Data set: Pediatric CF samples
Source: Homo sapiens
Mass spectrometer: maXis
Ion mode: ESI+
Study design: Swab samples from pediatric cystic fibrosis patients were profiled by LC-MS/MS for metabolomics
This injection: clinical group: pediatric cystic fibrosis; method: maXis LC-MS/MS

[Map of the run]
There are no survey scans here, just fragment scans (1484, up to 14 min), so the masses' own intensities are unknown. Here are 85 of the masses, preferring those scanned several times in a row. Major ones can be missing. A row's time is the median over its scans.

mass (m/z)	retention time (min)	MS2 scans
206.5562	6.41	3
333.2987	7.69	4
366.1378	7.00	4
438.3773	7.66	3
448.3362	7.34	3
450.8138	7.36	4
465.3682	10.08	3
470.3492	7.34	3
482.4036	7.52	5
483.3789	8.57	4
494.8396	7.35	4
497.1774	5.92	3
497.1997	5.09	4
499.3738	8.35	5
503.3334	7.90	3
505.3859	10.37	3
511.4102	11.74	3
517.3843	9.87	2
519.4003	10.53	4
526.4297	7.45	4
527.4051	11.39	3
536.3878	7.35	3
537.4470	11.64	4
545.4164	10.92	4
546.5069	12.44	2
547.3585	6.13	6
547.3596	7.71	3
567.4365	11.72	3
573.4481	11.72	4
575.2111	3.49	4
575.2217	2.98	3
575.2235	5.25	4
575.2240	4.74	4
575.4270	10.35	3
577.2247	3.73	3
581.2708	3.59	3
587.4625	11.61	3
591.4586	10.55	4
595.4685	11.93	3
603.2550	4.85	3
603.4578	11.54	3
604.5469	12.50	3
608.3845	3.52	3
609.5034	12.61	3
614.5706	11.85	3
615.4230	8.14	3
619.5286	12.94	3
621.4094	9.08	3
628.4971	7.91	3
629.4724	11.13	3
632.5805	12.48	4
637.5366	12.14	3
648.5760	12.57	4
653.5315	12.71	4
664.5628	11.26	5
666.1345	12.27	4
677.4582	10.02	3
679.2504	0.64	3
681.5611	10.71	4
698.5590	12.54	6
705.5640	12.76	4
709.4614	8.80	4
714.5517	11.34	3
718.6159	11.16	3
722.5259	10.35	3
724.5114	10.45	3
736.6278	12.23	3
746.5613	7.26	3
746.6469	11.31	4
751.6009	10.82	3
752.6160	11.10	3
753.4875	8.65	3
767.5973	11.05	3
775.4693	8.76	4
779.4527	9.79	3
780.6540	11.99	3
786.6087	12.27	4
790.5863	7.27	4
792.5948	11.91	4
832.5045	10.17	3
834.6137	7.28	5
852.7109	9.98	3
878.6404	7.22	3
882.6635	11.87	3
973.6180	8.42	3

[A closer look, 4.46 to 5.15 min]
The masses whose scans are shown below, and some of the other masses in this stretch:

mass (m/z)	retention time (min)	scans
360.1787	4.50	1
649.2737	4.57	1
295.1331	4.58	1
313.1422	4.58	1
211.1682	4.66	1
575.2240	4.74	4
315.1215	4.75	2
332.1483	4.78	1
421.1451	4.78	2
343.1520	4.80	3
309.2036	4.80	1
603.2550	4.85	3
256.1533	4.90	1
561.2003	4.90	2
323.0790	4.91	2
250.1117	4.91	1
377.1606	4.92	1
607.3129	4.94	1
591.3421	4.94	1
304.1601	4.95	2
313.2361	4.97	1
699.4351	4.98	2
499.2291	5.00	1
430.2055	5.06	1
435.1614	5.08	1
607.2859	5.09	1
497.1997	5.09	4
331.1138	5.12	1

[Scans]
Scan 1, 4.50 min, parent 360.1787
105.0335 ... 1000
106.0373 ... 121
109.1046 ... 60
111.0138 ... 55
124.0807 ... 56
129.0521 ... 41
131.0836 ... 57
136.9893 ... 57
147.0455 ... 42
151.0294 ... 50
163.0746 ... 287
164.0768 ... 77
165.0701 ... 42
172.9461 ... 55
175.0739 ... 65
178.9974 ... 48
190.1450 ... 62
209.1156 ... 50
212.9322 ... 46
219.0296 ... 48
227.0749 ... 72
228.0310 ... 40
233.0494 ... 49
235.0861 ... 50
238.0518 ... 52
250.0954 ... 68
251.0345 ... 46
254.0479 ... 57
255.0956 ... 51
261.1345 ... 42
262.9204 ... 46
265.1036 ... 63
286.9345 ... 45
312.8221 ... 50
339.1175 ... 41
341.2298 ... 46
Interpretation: Fragments: 209.1156 C12H17O3+, 175.0739 C11H11O2+, 165.0701 C13H9+, 163.0746 C10H11O2+, 105.0335 C7H5O+. Best ion formula, uncertain: C20H26NO5+.

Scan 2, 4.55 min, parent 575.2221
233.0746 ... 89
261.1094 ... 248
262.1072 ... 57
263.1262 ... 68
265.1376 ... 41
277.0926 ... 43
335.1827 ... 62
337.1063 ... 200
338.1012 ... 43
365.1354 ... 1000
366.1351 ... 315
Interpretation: Assigned product ions: 337.1063 C20H17O5+, 263.1262 C15H19O4+, 261.1094 C13H18NaO4+. Likely formula C31H36O9 ([M+Na]+, ion C31H36NaO9+).

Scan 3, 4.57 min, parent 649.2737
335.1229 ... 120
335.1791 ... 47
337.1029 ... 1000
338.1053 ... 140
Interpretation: Tentative formulas, best first: C35H41N2O10+ 0.09. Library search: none.

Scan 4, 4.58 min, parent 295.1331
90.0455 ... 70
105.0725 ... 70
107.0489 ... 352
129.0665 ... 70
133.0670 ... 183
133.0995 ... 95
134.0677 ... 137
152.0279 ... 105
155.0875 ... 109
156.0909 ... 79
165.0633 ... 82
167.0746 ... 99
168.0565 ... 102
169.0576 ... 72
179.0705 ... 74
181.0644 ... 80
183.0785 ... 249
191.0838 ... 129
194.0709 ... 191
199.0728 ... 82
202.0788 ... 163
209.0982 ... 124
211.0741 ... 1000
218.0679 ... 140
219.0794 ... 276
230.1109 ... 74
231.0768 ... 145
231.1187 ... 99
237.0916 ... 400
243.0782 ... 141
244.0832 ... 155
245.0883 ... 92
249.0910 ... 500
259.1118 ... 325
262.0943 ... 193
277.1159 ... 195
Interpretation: Losses from the precursor: 2 H2O to 259.1118, C2H6O to 249.0910. Small ions: 107.0489 C7H7O+. Formula: undetermined. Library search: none.

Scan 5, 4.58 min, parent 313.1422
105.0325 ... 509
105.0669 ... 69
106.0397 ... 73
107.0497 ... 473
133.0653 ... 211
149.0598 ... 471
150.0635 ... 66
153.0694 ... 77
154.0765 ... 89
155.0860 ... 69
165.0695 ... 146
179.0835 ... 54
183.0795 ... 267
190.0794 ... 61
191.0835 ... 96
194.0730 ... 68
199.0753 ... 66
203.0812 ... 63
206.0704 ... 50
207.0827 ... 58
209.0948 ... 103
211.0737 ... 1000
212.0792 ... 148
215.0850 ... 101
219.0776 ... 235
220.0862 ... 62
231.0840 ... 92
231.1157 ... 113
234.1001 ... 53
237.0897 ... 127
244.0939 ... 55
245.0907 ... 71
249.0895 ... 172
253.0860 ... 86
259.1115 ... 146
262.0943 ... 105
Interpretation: Losses from the precursor: 3 H2O to 259.1115. Fragments: 211.0737 C14H11O2+, 105.0325 C7H5O+. Likely formula C19H20O4 ([M+H]+, ion C19H21O4+).

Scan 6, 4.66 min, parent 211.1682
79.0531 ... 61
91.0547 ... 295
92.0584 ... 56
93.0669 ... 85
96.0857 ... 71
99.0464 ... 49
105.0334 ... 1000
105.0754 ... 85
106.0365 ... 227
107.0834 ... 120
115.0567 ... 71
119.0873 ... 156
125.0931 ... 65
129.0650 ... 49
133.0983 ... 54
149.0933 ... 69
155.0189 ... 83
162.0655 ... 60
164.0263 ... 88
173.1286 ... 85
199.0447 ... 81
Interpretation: Fragments: 91.0547 C7H7+, 79.0531 C6H7+. Best ion formula, uncertain: C13H23O2+.

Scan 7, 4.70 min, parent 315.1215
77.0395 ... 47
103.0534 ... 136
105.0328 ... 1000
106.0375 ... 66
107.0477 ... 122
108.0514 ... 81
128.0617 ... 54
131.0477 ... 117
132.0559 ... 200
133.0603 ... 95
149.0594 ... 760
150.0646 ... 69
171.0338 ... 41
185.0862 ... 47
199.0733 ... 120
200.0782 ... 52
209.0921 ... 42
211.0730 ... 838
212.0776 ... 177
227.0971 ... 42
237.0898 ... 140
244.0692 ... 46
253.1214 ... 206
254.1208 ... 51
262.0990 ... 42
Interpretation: Assigned ions: 253.1214 C17H17O2+, 237.0898 C16H13O2+, 149.0594 C9H9O2+, 105.0328 C7H5O+, 103.0534 C8H7+. [M+H]+ of C18H18O5; a weak lead is Diethylene glycol dibenzoate, O=C(OCCOCCOC(=O)c1ccccc1)c1ccccc1 or something close to it.
Structure candidates for C18H18O5 [M+H]+, most likely first:
0.43 Diethylene glycol dibenzoate, O=C(OCCOCCOC(=O)c1ccccc1)c1ccccc1
0.12 2-[2-(2-benzoyloxyethoxy)ethyl]benzoic acid, O=C(OCCOCCc1ccccc1C(=O)O)c1ccccc1
0.45 none of these

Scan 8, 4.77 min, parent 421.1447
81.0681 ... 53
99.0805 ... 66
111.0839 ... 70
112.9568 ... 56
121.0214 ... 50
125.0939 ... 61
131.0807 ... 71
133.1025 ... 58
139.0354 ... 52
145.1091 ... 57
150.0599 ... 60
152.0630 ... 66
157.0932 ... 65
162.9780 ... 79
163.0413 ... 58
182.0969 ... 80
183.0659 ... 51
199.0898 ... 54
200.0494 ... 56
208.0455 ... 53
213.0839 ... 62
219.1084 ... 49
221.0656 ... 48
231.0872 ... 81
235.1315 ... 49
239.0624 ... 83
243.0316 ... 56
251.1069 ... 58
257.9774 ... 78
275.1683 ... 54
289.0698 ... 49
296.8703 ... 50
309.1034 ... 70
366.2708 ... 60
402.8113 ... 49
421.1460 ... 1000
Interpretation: Best ion formula, uncertain: C19H26NaO9+. A better scan would help confirm this.

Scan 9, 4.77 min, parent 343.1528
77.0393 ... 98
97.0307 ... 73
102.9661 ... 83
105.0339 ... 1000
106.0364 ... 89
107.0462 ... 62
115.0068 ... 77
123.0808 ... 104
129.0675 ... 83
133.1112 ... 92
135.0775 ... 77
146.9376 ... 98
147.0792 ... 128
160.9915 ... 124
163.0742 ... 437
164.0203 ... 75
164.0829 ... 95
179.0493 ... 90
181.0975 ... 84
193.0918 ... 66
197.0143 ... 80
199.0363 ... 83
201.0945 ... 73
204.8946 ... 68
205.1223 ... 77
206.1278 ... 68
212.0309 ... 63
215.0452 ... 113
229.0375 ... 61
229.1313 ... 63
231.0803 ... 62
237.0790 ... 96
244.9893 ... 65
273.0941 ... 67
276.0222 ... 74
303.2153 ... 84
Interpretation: Assigned ions: 163.0742 C10H11O2+, 147.0792 C10H11O+, 105.0339 C7H5O+. [M+H]+ of C20H22O5; a weak lead is Di(propylene glycol) dibenzoate, CC(COCC(C)OC(=O)c1ccccc1)OC(=O)c1ccccc1 or something close to it.
Structure candidates for C20H22O5 [M+H]+, most likely first:
0.43 Di(propylene glycol) dibenzoate, CC(COCC(C)OC(=O)c1ccccc1)OC(=O)c1ccccc1
0.11 3-(2-benzoyloxypropoxy)propyl benzoate, CC(COCCCOC(=O)c1ccccc1)OC(=O)c1ccccc1
0.11 2-(2-benzoyloxypropoxy)propyl benzoate, CC(COC(=O)c1ccccc1)OCC(C)OC(=O)c1ccccc1
0.35 none of these

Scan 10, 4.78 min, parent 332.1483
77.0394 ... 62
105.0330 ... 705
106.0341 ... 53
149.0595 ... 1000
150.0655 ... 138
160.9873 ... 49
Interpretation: Diethylene glycol dibenzoate, O=C(OCCOCCOC(=O)c1ccccc1)c1ccccc1; C18H18O5, [M+NH4]+. No standard was run. Class: Benzene and substituted derivatives. A better scan would help confirm this.
Structure candidates for C18H18O5 [M+NH4]+, most likely first:
0.91 Diethylene glycol dibenzoate, O=C(OCCOCCOC(=O)c1ccccc1)c1ccccc1
0.09 none of these

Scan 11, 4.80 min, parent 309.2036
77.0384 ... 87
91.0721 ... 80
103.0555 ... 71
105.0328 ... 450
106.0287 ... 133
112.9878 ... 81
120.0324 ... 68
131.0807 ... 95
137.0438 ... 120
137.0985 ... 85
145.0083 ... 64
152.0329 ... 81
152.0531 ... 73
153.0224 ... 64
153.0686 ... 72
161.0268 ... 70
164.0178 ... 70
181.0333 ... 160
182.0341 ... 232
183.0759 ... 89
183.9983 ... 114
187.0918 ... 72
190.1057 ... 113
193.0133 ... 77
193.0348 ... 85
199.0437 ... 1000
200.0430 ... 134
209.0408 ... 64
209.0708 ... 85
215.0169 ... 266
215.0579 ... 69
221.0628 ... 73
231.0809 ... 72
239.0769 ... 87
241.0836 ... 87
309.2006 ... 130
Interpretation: Small ions: 131.0807 C5H11N2O2+, 77.0384 C6H5+. Formula: undetermined. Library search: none.

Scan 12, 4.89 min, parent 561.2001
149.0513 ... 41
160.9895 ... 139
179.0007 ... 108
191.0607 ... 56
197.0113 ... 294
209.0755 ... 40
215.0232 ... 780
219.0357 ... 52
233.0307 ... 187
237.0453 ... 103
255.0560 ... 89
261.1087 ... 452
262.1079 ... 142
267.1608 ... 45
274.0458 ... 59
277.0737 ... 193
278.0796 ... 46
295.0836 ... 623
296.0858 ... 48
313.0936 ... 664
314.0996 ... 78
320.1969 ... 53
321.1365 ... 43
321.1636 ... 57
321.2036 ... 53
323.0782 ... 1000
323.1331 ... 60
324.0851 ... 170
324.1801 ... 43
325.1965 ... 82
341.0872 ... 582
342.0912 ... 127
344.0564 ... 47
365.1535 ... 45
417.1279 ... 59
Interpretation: Best ion formula, uncertain: C29H29F4N2O5+. A better scan would help confirm this.
Structure candidates for C29H28F4N2O5 [M+H]+, most likely first:
0.19 COCCCOC(=O)Cc1ccc(C)cc1OCc1cc(-c2ccnc(CN)c2F)c2occ(C(F)(F)F)c2c1
0.81 none of these

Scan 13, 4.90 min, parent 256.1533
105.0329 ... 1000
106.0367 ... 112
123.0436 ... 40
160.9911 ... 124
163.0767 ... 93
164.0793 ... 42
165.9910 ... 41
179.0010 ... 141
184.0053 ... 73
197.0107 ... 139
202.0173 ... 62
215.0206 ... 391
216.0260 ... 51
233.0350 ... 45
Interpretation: Assigned ions: 123.0436 C7H7O2+, 105.0329 C7H5O+. Likely formula C13H18O4 ([M+NH4]+, ion C13H22NO4+). Class: Benzene and substituted derivatives.

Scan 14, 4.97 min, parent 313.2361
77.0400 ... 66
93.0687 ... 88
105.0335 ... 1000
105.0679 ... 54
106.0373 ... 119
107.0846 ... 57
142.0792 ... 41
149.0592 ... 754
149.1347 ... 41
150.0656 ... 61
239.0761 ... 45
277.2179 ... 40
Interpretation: Peaks explained: 149.0592 C9H9O2+, 105.0335 C7H5O+. Best ion formula, uncertain: C18H33O4+.

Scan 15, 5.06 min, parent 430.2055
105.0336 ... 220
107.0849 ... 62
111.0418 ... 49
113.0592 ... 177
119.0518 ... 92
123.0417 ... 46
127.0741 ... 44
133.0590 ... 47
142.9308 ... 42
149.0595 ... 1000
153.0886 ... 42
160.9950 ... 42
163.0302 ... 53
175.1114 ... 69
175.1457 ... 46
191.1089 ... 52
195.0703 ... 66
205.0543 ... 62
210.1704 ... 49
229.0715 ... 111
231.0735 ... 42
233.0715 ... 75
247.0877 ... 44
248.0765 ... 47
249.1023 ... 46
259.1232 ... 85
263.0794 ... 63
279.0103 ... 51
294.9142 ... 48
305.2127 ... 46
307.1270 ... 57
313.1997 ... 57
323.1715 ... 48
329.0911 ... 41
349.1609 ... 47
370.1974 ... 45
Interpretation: Likely formula C20H28O9 ([M+NH4]+, ion C20H32NO9+). Class: Benzene and substituted derivatives. A better scan would help confirm this.

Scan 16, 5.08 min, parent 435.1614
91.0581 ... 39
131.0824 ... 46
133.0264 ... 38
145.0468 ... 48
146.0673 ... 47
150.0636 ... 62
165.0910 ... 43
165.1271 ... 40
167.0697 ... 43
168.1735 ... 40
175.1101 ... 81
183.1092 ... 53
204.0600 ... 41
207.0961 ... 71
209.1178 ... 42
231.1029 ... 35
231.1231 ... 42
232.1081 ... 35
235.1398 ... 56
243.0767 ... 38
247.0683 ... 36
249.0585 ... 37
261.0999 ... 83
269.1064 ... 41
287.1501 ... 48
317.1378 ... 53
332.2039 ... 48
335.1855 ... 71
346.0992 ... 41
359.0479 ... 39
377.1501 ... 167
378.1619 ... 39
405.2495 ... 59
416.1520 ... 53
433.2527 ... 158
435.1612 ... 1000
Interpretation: Appears at about the same time as scan 15, and together they fit one molecule, C20H28O9, as [M+NH4]+ there and [M+Na]+ here. So this ion is probably C20H28NaO9+.

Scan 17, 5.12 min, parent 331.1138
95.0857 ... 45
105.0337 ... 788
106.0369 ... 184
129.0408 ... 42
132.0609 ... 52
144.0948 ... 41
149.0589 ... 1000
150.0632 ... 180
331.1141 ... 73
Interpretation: Best ion formula, uncertain: C16H20NaO6+. A better scan would help confirm this.

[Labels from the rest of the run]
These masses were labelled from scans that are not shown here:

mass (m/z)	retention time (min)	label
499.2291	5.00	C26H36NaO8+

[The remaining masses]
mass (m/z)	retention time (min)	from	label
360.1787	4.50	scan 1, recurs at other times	tentatively C20H26NO5+ (perhaps background, or a peak's tail)
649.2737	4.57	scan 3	unassigned
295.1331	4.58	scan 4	unassigned
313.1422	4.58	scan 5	probably C19H20O4 [M+H]+
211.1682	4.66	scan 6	tentatively C13H23O2+
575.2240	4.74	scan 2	probably C31H36O9 [M+Na]+
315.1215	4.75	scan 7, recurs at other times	tentatively Diethylene glycol dibenzoate or an isomer, C18H18O5 [M+H]+, usually a lab contaminant (perhaps background, or a peak's tail)
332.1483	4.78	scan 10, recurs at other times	likely Diethylene glycol dibenzoate, C18H18O5 [M+NH4]+, usually a lab contaminant (perhaps background, or a peak's tail)
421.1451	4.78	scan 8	tentatively C19H26NaO9+
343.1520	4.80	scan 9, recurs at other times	tentatively Di(propylene glycol) dibenzoate or an isomer, C20H22O5 [M+H]+, usually a lab contaminant (perhaps background, or a peak's tail)
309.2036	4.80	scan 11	unassigned
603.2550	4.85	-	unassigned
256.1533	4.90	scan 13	probably C13H18O4 [M+NH4]+
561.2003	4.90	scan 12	tentatively C29H29F4N2O5+
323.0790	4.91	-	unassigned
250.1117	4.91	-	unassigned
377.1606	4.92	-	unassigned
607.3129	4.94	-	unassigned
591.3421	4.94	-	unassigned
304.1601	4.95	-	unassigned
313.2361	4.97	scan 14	tentatively C18H33O4+
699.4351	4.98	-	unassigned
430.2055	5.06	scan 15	probably C20H28O9 [M+NH4]+
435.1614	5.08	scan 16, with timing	probably [M+Na]+ of the molecule that gives 430.2055 (C20H28O9)
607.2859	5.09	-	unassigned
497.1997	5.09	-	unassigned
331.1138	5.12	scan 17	tentatively C16H20NaO6+

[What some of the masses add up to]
- At 5.06 min, 2 masses probably come from one molecule, C20H28O9: 430.2055 [M+NH4]+ and 435.1614 [M+Na]+.